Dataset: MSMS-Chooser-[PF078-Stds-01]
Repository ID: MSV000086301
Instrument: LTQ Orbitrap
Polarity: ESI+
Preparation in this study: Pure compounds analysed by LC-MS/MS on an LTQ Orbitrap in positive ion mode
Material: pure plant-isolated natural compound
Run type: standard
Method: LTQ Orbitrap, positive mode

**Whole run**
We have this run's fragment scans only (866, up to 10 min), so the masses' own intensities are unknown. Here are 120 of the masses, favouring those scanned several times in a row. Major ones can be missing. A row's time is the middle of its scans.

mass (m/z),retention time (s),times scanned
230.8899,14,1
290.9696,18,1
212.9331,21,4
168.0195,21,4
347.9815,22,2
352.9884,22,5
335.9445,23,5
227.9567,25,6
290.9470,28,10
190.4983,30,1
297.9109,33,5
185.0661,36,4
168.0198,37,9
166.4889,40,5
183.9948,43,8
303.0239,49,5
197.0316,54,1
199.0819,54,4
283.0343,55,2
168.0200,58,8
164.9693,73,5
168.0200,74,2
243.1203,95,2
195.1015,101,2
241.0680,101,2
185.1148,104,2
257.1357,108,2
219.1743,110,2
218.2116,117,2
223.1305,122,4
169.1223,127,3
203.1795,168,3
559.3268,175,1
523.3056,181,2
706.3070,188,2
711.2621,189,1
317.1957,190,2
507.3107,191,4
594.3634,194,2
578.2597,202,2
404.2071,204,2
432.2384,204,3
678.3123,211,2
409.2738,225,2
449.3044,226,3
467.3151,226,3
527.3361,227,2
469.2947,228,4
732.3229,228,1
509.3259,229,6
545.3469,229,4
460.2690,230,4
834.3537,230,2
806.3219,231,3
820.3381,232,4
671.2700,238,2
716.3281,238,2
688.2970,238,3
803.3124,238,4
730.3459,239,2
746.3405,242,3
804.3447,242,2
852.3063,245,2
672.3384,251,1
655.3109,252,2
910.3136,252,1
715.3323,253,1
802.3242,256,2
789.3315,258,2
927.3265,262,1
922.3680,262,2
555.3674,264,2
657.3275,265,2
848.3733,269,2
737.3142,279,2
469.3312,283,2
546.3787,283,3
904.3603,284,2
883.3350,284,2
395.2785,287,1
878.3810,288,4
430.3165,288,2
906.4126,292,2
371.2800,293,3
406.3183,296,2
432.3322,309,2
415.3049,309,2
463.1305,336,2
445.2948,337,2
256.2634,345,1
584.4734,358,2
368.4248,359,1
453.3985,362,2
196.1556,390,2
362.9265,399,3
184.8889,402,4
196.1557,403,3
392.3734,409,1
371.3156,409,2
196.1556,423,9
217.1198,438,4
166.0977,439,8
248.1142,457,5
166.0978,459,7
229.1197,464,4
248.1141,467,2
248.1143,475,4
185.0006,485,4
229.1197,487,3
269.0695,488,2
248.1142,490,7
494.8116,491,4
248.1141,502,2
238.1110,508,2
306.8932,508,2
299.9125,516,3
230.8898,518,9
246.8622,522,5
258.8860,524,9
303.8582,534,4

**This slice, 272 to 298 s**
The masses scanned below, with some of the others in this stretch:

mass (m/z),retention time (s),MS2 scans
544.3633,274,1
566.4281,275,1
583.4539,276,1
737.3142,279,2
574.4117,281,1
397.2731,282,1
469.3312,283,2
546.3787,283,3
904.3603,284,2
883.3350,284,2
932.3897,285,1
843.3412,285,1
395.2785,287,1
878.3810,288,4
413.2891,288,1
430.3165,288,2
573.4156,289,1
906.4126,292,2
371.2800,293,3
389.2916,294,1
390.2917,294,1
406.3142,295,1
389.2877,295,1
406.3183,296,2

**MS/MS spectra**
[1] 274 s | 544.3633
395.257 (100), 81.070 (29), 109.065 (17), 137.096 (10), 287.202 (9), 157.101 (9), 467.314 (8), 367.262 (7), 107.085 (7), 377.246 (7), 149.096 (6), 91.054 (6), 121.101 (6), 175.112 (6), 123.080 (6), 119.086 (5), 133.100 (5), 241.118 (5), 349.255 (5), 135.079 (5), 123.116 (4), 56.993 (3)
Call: By mass alone: 157.101 C12H13+, 121.101 C9H13+, 119.086 C9H11+, 107.085 C8H11+, 91.054 C7H7+, 81.070 C6H9+.

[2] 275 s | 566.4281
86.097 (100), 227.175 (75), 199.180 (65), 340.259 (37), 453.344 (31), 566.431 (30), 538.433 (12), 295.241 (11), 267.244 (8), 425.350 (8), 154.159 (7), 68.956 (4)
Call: C30H56N5O5+; most likely C30H55N5O5 as [M+H]+. No structure assigned. Likely class: Carboxylic acids and derivatives.
Ranked candidates for C30H55N5O5 [M+H]+:
CC(C)CC1NC(=O)C(CC(C)C)NC(=O)C(CC(C)C)NC(=O)C(CC(C)C)NC(=O)C(CC(C)C)NC1=O, p=19%
Viscumamide, CCC(C)C1NC(=O)C(CC(C)C)NC(=O)C(C(C)CC)NC(=O)C(CC(C)C)NC(=O)C(CC(C)C)NC1=O, p=13%
Clavatustide C, CCC(C)C1NC(=O)C(CC(C)C)NC(=O)C(CC(C)C)NC(=O)C(CC(C)C)NC(=O)C(C(C)CC)NC1=O, p=7%
Cyclo-(L-Ile-Leu-Leu-Leu-Leu), CCC(C)C1NC(=O)C(CC(C)C)NC(=O)C(CC(C)C)NC(=O)C(CC(C)C)NC(=O)C(CC(C)C)NC1=O, p=7%
other, p=54%
Peak formulas, by exact mass:
566.431 C30H56N5O5+ precursor
538.433 C29H56N5O4+ (loss of CO)
453.344 C24H45N4O4+
340.259 C18H34N3O3+
295.241 C22H31+
267.244 C16H31N2O+
227.175 C12H23N2O2+
199.180 C11H23N2O+
154.159 C10H20N+
86.097 C5H12N+

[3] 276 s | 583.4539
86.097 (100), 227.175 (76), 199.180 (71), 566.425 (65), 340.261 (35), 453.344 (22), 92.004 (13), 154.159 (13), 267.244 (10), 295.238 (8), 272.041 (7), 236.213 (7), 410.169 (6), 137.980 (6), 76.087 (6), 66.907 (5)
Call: Appears at about the same time as scan 2, and together they fit one molecule, C30H55N5O5, as [M+H]+ there and [M+NH4]+ here. The ion is then C30H59N6O5+.
Ranked candidates for C30H55N5O5 [M+NH4]+:
Viscumamide, CCC(C)C1NC(=O)C(CC(C)C)NC(=O)C(C(C)CC)NC(=O)C(CC(C)C)NC(=O)C(CC(C)C)NC1=O, p=15%
CC(C)CC1NC(=O)C(CC(C)C)NC(=O)C(CC(C)C)NC(=O)C(CC(C)C)NC(=O)C(CC(C)C)NC1=O, p=5%
other, p=80%
Peak formulas, by exact mass:
566.425 C30H56N5O5+ (loss of NH3)
453.344 C24H45N4O4+
295.238 C17H31N2O2+
267.244 C16H31N2O+
227.175 C12H23N2O2+
199.180 C11H23N2O+
154.159 C10H20N+
86.097 C5H12N+

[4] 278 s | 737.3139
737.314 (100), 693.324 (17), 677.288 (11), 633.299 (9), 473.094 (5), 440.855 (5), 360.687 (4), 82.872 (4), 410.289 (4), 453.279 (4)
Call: Tentative composition C38H50NaO13+.
Peak formulas, by exact mass:
737.314 C38H50NaO13+ precursor
693.324 C37H50NaO11+ (loss of CO2)
633.299 C35H46NaO9+

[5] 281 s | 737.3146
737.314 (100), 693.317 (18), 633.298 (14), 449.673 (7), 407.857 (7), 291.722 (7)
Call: Tentative composition C38H50NaO13+. A better scan would help confirm this.

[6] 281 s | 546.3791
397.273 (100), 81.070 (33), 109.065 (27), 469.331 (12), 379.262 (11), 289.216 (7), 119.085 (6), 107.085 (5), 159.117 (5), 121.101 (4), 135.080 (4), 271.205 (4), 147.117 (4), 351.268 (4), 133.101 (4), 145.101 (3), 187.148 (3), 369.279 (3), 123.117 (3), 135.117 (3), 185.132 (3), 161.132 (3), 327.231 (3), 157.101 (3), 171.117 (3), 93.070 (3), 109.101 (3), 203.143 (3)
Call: C32H52NO6+; most likely C32H48O6 as [M+NH4]+. No structure assigned.
Peak formulas, by exact mass:
469.331 C30H45O4+ (loss of C2H7NO2)
397.273 C26H37O3+
289.216 C19H29O2+
159.117 C12H15+
135.080 C9H11O+
121.101 C9H13+
119.085 C9H11+
109.065 C7H9O+
107.085 C8H11+
81.070 C6H9+

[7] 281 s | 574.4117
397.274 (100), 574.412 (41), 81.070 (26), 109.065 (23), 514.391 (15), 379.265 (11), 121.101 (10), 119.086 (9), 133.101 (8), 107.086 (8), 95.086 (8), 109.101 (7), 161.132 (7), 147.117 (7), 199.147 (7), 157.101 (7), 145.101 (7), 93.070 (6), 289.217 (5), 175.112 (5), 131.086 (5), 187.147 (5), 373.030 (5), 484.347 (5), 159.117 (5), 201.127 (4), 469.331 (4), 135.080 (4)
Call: Tentative formulas, best first: C34H56NO6+ 0.61. If C34H56NO6+: fragment formulas: 514.391 C32H52NO4+, 469.331 C30H45O4+, 397.274 C26H37O3+, 289.217 C19H29O2+, 201.127 C14H17O+, 199.147 C15H19+, 187.147 C14H19+, 175.112 C12H15O+, 161.132 C12H17+, 159.117 C12H15+, 157.101 C12H13+, 147.117 C11H15+, 145.101 C11H13+, 135.080 C9H11O+, 133.101 C10H13+, 131.086 C10H11+, 121.101 C9H13+, 119.086 C9H11+, 109.101 C8H13+, 109.065 C7H9O+, 107.086 C8H11+, 95.086 C7H11+, 93.070 C7H9+, 81.070 C6H9+. Mass differences fit C2H4O2 to 514.391.

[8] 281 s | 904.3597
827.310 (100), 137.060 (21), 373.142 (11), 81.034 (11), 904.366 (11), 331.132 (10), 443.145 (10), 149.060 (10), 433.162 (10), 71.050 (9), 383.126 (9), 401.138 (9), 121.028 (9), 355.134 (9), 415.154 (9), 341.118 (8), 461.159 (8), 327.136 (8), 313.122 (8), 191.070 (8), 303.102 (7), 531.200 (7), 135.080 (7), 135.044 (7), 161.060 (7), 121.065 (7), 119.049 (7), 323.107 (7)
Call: By mass alone: 81.034 C5H5O+, 71.050 C4H7O+.

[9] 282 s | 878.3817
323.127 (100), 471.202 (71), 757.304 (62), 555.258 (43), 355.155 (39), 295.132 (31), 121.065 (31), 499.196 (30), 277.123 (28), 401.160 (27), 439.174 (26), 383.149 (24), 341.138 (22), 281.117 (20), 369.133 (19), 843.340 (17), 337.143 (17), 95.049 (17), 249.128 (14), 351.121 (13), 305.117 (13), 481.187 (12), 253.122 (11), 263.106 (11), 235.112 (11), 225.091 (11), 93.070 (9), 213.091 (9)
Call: Mass differences fit H2O + NH3 to 843.340. By mass alone: 93.070 C7H9+.

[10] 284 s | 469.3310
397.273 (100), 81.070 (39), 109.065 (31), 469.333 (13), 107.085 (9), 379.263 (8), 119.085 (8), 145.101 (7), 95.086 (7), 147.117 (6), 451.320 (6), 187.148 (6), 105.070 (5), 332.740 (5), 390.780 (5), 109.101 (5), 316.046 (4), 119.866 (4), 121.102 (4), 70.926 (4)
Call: The ion is C30H45O4+.
Peak formulas, by exact mass:
469.333 C30H45O4+ precursor
451.320 C30H43O3+ (loss of H2O)
397.273 C26H37O3+ (loss of C4H8O)
379.263 C26H35O2+ (loss of C4H10O2)
187.148 C14H19+
147.117 C11H15+
145.101 C11H13+
121.102 C9H13+
119.085 C9H11+
109.101 C8H13+
109.065 C7H9O+
107.085 C8H11+
105.070 C8H9+
95.086 C7H11+
81.070 C6H9+

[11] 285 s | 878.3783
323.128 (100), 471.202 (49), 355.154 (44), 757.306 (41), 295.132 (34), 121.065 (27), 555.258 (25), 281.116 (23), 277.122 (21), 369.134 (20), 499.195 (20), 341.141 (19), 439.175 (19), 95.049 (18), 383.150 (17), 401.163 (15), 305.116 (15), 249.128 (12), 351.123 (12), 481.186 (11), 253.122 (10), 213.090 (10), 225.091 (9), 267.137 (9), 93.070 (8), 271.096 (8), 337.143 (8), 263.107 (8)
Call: By mass alone: 95.049 C6H7O+, 93.070 C7H9+.

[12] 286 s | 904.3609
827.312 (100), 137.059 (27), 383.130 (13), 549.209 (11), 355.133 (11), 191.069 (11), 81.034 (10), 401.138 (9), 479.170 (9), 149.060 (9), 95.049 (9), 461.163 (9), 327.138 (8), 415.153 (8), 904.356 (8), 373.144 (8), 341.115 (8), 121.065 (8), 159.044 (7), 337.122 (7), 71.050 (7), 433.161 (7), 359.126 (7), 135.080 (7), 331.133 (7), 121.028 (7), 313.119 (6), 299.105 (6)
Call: By mass alone: 95.049 C6H7O+, 81.034 C5H5O+, 71.050 C4H7O+.

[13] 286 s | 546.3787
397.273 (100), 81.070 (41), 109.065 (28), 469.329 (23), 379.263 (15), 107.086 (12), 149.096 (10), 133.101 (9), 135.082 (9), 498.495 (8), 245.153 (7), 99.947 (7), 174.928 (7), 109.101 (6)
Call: C32H52NO6+; most likely C32H48O6 as [M+NH4]+. No structure assigned.
Ranked candidates for C32H48O6 [M+NH4]+:
Alisol C monoacetate, CC(=O)OC(CC(C)C1=C2CC(O)C3C4(C)CCC(=O)C(C)(C)C4CCC3(C)C2(C)CC1=O)C1OC1(C)C, p=13%
other, p=87%
Peak formulas, by exact mass:
469.329 C30H45O4+ (loss of C2H7NO2)
397.273 C26H37O3+
245.153 C16H21O2+
149.096 C10H13O+
133.101 C10H13+
109.101 C8H13+
109.065 C7H9O+
107.086 C8H11+
81.070 C6H9+

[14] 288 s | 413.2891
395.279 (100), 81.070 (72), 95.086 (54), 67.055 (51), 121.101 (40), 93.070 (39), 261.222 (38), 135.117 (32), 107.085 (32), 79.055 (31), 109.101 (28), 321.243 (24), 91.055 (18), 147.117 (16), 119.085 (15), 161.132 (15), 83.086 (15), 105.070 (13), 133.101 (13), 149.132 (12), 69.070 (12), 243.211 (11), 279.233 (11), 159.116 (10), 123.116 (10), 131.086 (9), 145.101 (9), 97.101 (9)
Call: Tentative composition C23H41O6+.
Peak formulas, by exact mass:
395.279 C23H39O5+ (loss of H2O)
321.243 C20H33O3+ (loss of C3H8O3)
279.233 C18H31O2+
261.222 C18H29O+
161.132 C12H17+
159.116 C12H15+
149.132 C11H17+
147.117 C11H15+
145.101 C11H13+
135.117 C10H15+
133.101 C10H13+
131.086 C10H11+
123.116 C9H15+
121.101 C9H13+
119.085 C9H11+
109.101 C8H13+
107.085 C8H11+
105.070 C8H9+
97.101 C7H13+
95.086 C7H11+
93.070 C7H9+
91.055 C7H7+
83.086 C6H11+
81.070 C6H9+
79.055 C6H7+
69.070 C5H9+
67.055 C5H7+

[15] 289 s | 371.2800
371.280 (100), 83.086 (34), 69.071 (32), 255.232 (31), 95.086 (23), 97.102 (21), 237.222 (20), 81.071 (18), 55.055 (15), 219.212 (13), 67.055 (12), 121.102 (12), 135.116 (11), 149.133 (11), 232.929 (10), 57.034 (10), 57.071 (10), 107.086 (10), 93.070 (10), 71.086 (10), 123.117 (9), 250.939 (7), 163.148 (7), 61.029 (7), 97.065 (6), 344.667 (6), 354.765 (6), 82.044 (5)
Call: Tentative composition C21H39O5+.
Peak formulas, by exact mass:
371.280 C21H39O5+ precursor
255.232 C16H31O2+
237.222 C16H29O+
219.212 C16H27+
163.148 C12H19+
149.133 C11H17+
135.116 C10H15+
123.117 C9H15+
121.102 C9H13+
107.086 C8H11+
97.102 C7H13+
97.065 C6H9O+
95.086 C7H11+
93.070 C7H9+
83.086 C6H11+
81.071 C6H9+
71.086 C5H11+
69.071 C5H9+
67.055 C5H7+
61.029 C2H5O2+
57.071 C4H9+
57.034 C3H5O+
55.055 C4H7+

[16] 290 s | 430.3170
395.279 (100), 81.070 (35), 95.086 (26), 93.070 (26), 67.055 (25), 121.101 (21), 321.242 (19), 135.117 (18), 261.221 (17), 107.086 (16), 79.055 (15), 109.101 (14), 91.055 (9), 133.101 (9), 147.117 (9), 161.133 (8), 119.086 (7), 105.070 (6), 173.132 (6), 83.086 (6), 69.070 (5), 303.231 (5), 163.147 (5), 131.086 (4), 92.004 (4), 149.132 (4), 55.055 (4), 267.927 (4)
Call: C23H44NO6+; most likely C23H40O6 as [M+NH4]+. No structure assigned.
Peak formulas, by exact mass:
395.279 C23H39O5+ (loss of H2O + NH3)
321.242 C20H33O3+
303.231 C20H31O2+
173.132 C13H17+
163.147 C12H19+
161.133 C12H17+
147.117 C11H15+
135.117 C10H15+
133.101 C10H13+
131.086 C10H11+
121.101 C9H13+
119.086 C9H11+
109.101 C8H13+
107.086 C8H11+
105.070 C8H9+
95.086 C7H11+
93.070 C7H9+
91.055 C7H7+
83.086 C6H11+
81.070 C6H9+
79.055 C6H7+
69.070 C5H9+
67.055 C5H7+

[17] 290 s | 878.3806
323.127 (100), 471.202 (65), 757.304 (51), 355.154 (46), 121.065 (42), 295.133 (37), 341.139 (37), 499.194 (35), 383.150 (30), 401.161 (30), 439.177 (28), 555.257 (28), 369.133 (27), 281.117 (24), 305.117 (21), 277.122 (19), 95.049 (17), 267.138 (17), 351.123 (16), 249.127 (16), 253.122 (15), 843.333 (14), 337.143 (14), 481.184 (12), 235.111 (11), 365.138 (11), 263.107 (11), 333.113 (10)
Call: Unknown.

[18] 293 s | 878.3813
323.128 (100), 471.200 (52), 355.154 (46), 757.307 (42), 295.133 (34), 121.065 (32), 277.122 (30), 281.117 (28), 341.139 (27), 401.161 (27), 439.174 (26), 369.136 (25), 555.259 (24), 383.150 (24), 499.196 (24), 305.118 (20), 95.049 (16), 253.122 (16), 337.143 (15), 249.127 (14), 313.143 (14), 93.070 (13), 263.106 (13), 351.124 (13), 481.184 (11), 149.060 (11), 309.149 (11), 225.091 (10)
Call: By mass alone: 95.049 C6H7O+, 93.070 C7H9+.

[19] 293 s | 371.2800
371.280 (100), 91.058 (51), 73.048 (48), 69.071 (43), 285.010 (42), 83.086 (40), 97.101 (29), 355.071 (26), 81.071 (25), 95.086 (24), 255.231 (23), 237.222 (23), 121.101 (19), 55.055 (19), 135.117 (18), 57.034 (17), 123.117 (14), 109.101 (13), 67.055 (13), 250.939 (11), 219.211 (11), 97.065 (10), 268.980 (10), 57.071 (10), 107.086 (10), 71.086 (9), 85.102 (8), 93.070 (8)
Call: Tentative composition C21H39O5+. A better scan would help confirm this.
Peak formulas, by exact mass:
371.280 C21H39O5+ precursor
255.231 C16H31O2+
237.222 C16H29O+
219.211 C16H27+
135.117 C10H15+
123.117 C9H15+
121.101 C9H13+
109.101 C8H13+
107.086 C8H11+
97.101 C7H13+
97.065 C6H9O+
95.086 C7H11+
93.070 C7H9+
85.102 C6H13+
83.086 C6H11+
81.071 C6H9+
71.086 C5H11+
69.071 C5H9+
67.055 C5H7+
57.071 C4H9+
57.034 C3H5O+
55.055 C4H7+

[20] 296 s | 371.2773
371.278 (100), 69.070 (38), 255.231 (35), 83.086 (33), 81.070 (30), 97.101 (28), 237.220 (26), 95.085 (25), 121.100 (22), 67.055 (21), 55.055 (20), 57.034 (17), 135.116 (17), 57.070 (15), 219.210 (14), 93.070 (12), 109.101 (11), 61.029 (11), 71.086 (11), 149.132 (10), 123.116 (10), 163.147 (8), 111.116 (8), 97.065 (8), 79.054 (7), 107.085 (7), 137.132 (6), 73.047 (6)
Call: Tentative composition C21H39O5+.
Peak formulas, by exact mass:
371.278 C21H39O5+ precursor
255.231 C16H31O2+
237.220 C16H29O+
219.210 C16H27+
163.147 C12H19+
149.132 C11H17+
137.132 C10H17+
135.116 C10H15+
123.116 C9H15+
121.100 C9H13+
111.116 C8H15+
109.101 C8H13+
107.085 C8H11+
97.101 C7H13+
97.065 C6H9O+
95.085 C7H11+
93.070 C7H9+
83.086 C6H11+
81.070 C6H9+
79.054 C6H7+
71.086 C5H11+
69.070 C5H9+
67.055 C5H7+
61.029 C2H5O2+
57.070 C4H9+
57.034 C3H5O+
55.055 C4H7+

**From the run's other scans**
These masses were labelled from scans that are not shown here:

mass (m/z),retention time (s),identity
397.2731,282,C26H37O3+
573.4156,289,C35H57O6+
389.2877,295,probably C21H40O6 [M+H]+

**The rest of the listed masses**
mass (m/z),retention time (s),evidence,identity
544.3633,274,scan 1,not assigned
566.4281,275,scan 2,probably C30H55N5O5 [M+H]+
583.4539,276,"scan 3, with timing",probably [M+NH4]+ of the molecule that gives 566.4281 (C30H55N5O5)
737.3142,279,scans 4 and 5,tentatively C38H50NaO13+
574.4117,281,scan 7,not assigned
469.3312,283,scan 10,C30H45O4+
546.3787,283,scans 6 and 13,probably C32H48O6 [M+NH4]+
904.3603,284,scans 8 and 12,not assigned
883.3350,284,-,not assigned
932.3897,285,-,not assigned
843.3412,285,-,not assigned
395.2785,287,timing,probably [M+H-H2O]+ of the molecule that gives 430.3165 (C23H40O6)
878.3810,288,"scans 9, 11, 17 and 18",not assigned
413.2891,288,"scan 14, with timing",probably [M+H]+ of the molecule that gives 430.3165 (C23H40O6)
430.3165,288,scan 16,probably C23H40O6 [M+NH4]+
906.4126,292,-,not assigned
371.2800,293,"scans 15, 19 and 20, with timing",probably [M+H-H2O]+ of the molecule that gives 389.2877 (C21H40O6)
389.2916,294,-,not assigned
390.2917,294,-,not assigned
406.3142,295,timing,probably [M+NH4]+ of the molecule that gives 389.2877 (C21H40O6)
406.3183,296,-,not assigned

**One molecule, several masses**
- At 275 s, 2 masses probably come from one molecule, C30H55N5O5: 566.4281 [M+H]+ and 583.4539 [M+NH4]+.
- At 288 s, 3 masses probably come from one molecule, C23H40O6: 430.3165 [M+NH4]+, 413.2891 [M+H]+ and 395.2785 [M+H-H2O]+.
- At 295 s, 3 masses probably come from one molecule, C21H40O6: 389.2877 [M+H]+, 406.3142 [M+NH4]+ and 371.2800 [M+H-H2O]+.